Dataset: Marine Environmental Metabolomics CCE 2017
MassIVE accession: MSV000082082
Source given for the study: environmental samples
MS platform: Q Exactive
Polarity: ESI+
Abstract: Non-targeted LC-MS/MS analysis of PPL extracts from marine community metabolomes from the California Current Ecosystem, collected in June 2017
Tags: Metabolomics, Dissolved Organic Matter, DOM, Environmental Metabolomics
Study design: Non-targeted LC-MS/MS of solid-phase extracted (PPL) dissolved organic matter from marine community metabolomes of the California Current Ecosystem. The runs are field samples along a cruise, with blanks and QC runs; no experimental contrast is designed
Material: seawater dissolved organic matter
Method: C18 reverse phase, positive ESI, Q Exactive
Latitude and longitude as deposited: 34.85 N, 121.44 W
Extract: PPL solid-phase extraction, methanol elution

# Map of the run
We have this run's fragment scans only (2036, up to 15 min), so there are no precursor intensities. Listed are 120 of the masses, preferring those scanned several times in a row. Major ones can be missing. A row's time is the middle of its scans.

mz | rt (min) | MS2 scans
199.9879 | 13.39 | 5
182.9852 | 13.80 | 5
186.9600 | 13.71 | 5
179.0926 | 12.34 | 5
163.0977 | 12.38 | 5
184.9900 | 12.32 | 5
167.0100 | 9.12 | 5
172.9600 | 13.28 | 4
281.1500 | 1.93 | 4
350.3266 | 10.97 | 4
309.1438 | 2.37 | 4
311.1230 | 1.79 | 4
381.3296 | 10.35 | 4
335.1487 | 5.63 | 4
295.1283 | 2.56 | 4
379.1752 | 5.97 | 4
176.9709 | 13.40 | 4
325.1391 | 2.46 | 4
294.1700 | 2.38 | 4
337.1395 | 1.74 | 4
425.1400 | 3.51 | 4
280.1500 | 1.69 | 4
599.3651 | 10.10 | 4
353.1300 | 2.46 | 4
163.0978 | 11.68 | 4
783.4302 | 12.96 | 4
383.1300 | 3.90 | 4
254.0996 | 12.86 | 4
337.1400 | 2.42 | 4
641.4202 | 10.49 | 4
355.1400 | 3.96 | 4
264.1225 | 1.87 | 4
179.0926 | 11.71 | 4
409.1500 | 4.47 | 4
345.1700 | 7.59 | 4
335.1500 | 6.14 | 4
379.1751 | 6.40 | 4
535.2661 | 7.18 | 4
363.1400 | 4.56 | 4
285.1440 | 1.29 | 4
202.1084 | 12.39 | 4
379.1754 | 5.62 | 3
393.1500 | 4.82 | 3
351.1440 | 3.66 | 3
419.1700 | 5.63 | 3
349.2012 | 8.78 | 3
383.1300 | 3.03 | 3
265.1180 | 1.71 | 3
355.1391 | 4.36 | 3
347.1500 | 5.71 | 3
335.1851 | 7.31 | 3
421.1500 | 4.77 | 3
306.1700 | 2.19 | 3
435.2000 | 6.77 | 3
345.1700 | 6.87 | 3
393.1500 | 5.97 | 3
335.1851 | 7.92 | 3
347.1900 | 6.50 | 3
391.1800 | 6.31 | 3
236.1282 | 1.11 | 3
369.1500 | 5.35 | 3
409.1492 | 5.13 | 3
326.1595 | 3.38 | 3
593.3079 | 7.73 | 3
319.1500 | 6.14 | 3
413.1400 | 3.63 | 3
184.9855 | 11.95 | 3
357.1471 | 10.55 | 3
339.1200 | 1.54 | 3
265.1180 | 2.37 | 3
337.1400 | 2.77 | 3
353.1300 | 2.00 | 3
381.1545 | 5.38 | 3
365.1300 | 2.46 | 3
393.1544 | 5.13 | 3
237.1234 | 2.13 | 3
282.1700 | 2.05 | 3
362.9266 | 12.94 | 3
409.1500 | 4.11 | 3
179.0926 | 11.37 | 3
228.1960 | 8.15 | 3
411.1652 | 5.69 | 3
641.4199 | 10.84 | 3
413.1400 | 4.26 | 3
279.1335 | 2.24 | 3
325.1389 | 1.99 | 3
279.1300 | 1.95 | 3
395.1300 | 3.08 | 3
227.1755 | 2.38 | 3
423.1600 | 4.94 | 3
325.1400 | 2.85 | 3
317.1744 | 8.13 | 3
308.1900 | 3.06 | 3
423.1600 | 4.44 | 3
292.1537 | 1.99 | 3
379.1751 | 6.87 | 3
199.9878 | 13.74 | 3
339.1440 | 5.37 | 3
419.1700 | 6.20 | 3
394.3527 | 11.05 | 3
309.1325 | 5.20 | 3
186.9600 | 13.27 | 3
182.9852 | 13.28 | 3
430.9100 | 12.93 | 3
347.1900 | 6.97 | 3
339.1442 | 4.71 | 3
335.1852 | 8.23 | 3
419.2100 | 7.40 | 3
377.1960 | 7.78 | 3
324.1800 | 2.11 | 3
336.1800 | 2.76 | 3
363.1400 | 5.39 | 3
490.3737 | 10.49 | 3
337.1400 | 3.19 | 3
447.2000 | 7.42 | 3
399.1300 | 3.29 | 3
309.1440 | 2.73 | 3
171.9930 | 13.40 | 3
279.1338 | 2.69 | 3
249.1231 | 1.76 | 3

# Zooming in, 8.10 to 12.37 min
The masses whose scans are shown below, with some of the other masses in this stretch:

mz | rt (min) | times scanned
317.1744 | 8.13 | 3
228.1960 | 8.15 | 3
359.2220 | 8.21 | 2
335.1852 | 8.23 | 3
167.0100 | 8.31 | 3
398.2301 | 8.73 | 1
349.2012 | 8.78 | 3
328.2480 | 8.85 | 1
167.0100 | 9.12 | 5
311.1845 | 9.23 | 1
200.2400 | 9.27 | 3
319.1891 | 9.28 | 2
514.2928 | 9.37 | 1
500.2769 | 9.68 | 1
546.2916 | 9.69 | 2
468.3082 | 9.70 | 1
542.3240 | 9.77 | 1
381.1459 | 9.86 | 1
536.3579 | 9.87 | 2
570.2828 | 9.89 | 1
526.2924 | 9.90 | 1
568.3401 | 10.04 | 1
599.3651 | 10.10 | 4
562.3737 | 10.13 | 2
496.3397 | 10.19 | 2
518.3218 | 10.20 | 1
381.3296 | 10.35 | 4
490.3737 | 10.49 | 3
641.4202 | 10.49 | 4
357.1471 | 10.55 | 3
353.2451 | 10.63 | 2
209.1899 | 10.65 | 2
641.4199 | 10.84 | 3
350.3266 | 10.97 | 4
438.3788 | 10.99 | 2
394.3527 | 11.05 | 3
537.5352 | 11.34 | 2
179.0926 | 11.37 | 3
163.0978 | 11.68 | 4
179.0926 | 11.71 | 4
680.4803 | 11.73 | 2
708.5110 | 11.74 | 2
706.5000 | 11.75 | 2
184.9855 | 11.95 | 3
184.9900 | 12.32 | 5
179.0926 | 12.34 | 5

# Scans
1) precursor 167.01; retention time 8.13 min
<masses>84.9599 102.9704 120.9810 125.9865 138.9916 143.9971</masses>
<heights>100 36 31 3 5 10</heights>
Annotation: Reads as calcium adduct ion (CaC3H8N2O2Na+).

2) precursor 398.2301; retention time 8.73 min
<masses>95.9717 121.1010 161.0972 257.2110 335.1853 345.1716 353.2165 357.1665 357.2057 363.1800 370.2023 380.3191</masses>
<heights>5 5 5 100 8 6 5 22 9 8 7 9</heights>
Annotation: Level 3: LPE 12:0 | C17H36NO7P | [M+H]+.
Peak formulas, by exact mass: 121.1010 C9H13+; 161.0972 C11H13O+; 257.2110 C15H29O3+

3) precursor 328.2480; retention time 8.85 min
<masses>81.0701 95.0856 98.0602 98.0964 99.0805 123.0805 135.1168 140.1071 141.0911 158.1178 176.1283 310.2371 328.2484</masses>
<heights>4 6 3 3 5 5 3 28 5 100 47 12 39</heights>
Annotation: Level 3: C18H33NO4 | [M+H]+ | CC(C)CC1NC(=O)CCCCCCCC(C)OC(=O)CC1O or isomer.
Peak formulas, by exact mass: 123.0805 C8H11O+; 135.1168 C10H15+; 140.1071 C8H14NO+; 158.1178 C8H16NO2+; 176.1283 C8H18NO3+; 310.2371 C18H32NO3+ (H2O lost); 328.2484 C18H34NO4+ precursor

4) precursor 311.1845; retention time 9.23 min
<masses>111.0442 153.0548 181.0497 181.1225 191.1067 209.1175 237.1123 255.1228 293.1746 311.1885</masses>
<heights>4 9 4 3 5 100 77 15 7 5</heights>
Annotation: C18H26NO2, seen as [M+Na]+. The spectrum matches pranolium, C(C)(C)[N+](C)(C)CC(O)COc1cccc2ccccc12 (MSI level 2).
Peak formulas, by exact mass: 111.0442 C6H7O2+; 181.1225 C11H17O2+; 191.1067 C12H15O2+; 209.1175 C13H16NNa+•; 237.1123 C14H16NNaO+•; 255.1228 C14H18NNaO2+•; 311.1885 C18H26NNaO2+ precursor

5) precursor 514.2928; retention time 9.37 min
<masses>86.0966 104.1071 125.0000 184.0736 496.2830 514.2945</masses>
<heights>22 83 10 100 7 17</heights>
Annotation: [M+H]+ of LPC 18:5, C26H44NO7P (rule-based lipid annotation).
Peak formulas, by exact mass: 86.0966 C5H12N+; 104.1071 C5H14NO+; 125.0000 C2H6O4P+; 184.0736 C5H15NO4P+; 496.2830 C26H43NO6P+ (H2O lost); 514.2945 C26H45NO7P+ precursor

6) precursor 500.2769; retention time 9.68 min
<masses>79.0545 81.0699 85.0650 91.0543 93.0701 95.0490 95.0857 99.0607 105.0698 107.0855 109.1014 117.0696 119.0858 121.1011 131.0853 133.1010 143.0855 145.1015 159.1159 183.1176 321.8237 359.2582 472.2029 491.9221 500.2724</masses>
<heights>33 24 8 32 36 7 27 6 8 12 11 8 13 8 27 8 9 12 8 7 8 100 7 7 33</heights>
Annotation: Level 3: LPE 20:5 | C25H42NO7P | [M+H]+.
Peak formulas, by exact mass: 79.0545 C6H7+; 81.0699 C6H9+; 85.0650 C5H9O+; 91.0543 C7H7+; 93.0701 C7H9+; 95.0490 C6H7O+; 95.0857 C7H11+; 105.0698 C8H9+; 107.0855 C8H11+; 109.1014 C8H13+; 117.0696 C9H9+; 119.0858 C9H11+; 121.1011 C9H13+; 131.0853 C10H11+; 133.1010 C10H13+; 143.0855 C11H11+; 183.1176 C14H15+; 359.2582 C23H35O3+; 500.2724 C25H43NO7P+ precursor

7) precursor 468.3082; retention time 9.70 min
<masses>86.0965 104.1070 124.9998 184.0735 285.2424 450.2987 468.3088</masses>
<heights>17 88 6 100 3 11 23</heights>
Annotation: [M+H]+ of LPC 14:0, C22H46NO7P (rule-based lipid annotation).
Peak formulas, by exact mass: 86.0965 C5H12N+; 104.1070 C5H14NO+; 124.9998 C2H6O4P+; 184.0735 C5H15NO4P+; 450.2987 C22H45NO6P+ (H2O lost); 468.3088 C22H47NO7P+ precursor

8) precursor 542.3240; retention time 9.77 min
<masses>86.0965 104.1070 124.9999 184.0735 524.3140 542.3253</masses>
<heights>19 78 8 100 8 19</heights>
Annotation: lysophosphatidylcholine; LPC 20:5; C28H48NO7P; [M+H]+.
Peak formulas, by exact mass: 86.0965 C5H12N+; 104.1070 C5H14NO+; 124.9999 C2H6O4P+; 184.0735 C5H15NO4P+; 524.3140 C28H47NO6P+ (H2O lost); 542.3253 C28H49NO7P+ precursor

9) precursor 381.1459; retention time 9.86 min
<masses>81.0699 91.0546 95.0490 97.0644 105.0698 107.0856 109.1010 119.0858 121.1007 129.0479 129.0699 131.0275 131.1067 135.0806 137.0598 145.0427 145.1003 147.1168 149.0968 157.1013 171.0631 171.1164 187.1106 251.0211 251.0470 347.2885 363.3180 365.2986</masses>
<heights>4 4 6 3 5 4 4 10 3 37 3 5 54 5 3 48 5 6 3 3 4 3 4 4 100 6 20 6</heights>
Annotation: Low-mass fragments fit 147.1168 C11H15+, 131.1067 C7H15O2+, 119.0858 C9H11+, 95.0490 C6H7O+.

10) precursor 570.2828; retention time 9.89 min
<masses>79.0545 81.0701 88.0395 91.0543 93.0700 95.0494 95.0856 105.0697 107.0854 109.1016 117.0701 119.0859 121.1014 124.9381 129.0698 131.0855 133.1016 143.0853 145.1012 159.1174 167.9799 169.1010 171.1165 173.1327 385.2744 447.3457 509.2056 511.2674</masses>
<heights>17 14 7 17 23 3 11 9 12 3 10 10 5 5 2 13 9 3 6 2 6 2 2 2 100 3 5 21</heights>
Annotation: C28H44NO9P, [M+H]+: LPS 22:6 or an isomer (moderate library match).
Peak formulas, by exact mass: 91.0543 C7H7+; 93.0700 C7H9+; 95.0856 C7H11+; 105.0697 C8H9+; 107.0854 C8H11+; 109.1016 C8H13+; 117.0701 C9H9+; 119.0859 C9H11+; 121.1014 C9H13+; 129.0698 C10H9+; 131.0855 C10H11+; 133.1016 C10H13+; 143.0853 C11H11+; 159.1174 C12H15+; 169.1010 C13H13+; 171.1165 C13H15+; 173.1327 C13H17+; 385.2744 C25H37O3+

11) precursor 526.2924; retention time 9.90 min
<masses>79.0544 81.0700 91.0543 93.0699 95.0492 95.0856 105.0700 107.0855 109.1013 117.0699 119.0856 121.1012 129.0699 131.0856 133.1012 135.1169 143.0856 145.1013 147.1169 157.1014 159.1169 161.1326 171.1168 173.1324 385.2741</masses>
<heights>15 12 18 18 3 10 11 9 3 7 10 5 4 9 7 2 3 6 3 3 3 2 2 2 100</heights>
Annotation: Level 3: LPE 22:6 | C27H44NO7P | [M+H]+.
Peak formulas, by exact mass: 79.0544 C6H7+; 81.0700 C6H9+; 91.0543 C7H7+; 93.0699 C7H9+; 95.0856 C7H11+; 105.0700 C8H9+; 107.0855 C8H11+; 117.0699 C9H9+; 119.0856 C9H11+; 121.1012 C9H13+; 131.0856 C10H11+; 133.1012 C10H13+; 385.2741 C25H37O3+

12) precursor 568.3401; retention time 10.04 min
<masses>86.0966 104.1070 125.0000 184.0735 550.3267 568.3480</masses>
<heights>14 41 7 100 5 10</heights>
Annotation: Lipid: LPC 22:6 (C30H50NO7P, [M+H]+).
Peak formulas, by exact mass: 86.0966 C5H12N+; 104.1070 C5H14NO+; 125.0000 C2H6O4P+; 184.0735 C5H15NO4P+

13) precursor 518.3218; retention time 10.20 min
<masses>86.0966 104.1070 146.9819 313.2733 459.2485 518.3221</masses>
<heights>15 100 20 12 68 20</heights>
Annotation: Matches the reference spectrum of LPC 16:0: C24H50NO7P, ion [M+Na]+.
Peak formulas, by exact mass: 86.0966 C5H12N+; 104.1070 C5H14NO+; 146.9819 C2H5NaO4P+; 313.2733 C19H37O3+; 459.2485 C21H41NaO7P+ (C3H9N lost); 518.3221 C24H50NNaO7P+ precursor

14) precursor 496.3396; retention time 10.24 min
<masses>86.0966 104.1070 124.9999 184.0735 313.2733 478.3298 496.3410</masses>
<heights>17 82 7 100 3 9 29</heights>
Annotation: Comes out with scan 13, and the two masses fit one molecule, C24H50NO7P, as [M+Na]+ there and [M+H]+ here. Level 3: LPC 16:0 | C24H50NO7P | [M+H]+.
Peak formulas, by exact mass: 86.0966 C5H12N+; 104.1070 C5H14NO+; 124.9999 C2H6O4P+; 184.0735 C5H15NO4P+; 478.3298 C24H49NO6P+ (H2O lost); 496.3410 C24H51NO7P+ precursor

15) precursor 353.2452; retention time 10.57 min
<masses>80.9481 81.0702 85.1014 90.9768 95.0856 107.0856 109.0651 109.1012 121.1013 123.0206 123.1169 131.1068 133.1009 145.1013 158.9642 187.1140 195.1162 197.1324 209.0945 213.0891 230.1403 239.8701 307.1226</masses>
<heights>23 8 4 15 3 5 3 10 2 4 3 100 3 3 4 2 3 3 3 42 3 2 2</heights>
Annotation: Low-mass fragments fit 131.1068 C7H15O2+, 109.1012 C8H13+, 107.0856 C8H11+, 81.0702 C6H9+.

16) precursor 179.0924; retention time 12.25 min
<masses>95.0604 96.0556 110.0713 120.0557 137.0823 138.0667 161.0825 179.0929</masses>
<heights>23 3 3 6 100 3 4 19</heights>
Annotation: Low-mass fragments fit 137.0823 C6H9N4+, 120.0557 C6H6N3+, 95.0604 C5H7N2+.

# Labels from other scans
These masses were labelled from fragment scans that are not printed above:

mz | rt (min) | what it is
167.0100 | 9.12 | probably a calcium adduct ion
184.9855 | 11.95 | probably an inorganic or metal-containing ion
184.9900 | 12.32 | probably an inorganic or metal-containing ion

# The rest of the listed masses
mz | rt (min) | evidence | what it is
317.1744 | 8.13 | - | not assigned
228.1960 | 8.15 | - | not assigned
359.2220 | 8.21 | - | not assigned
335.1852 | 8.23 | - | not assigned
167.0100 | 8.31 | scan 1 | probably a calcium adduct ion
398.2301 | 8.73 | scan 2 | LPE 12:0, C17H36NO7P [M+H]+
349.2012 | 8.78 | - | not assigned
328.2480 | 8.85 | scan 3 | tentatively CC(C)CC1NC(=O)CCCCCCCC(C)OC(=O)CC1O or an isomer, C18H33NO4 [M+H]+
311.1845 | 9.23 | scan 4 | putatively pranolium, C18H26NO2 [M+Na]+
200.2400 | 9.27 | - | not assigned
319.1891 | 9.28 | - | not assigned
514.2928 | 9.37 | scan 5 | LPC 18:5, C26H44NO7P [M+H]+
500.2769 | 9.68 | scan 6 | LPE 20:5, C25H42NO7P [M+H]+
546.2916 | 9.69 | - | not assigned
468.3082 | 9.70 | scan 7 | LPC 14:0, C22H46NO7P [M+H]+
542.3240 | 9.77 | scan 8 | LPC 20:5, C28H48NO7P [M+H]+
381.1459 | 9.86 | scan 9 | not assigned
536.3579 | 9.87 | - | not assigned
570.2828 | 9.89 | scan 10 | tentatively LPS 22:6 or an isomer, C28H44NO9P [M+H]+
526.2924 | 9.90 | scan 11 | LPE 22:6, C27H44NO7P [M+H]+
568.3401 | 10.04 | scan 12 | LPC 22:6, C30H50NO7P [M+H]+
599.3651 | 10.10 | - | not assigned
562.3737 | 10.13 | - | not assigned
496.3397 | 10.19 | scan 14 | LPC 16:0, C24H50NO7P [M+H]+
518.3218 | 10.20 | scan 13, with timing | probably [M+Na]+ of the molecule that gives 496.3397 (LPC 16:0)
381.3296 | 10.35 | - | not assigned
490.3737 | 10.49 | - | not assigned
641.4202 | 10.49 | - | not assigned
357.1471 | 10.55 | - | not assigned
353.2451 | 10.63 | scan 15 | not assigned
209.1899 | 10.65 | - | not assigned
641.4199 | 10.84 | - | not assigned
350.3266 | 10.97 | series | likely a PEG-type polymer or detergent, in a series 44.026 Da apart in neutral mass
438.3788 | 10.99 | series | likely a PEG-type polymer or detergent, in a series 44.026 Da apart in neutral mass
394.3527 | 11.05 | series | likely a PEG-type polymer or detergent, in a series 44.026 Da apart in neutral mass
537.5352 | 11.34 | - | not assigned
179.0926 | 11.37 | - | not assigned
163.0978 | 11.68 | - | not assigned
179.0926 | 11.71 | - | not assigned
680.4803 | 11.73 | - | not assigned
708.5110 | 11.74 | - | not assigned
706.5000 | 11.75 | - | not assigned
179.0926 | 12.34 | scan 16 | not assigned

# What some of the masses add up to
- At 10.19 min, 2 masses probably come from one molecule, LPC 16:0 (C24H50NO7P): 496.3397 [M+H]+ and 518.3218 [M+Na]+.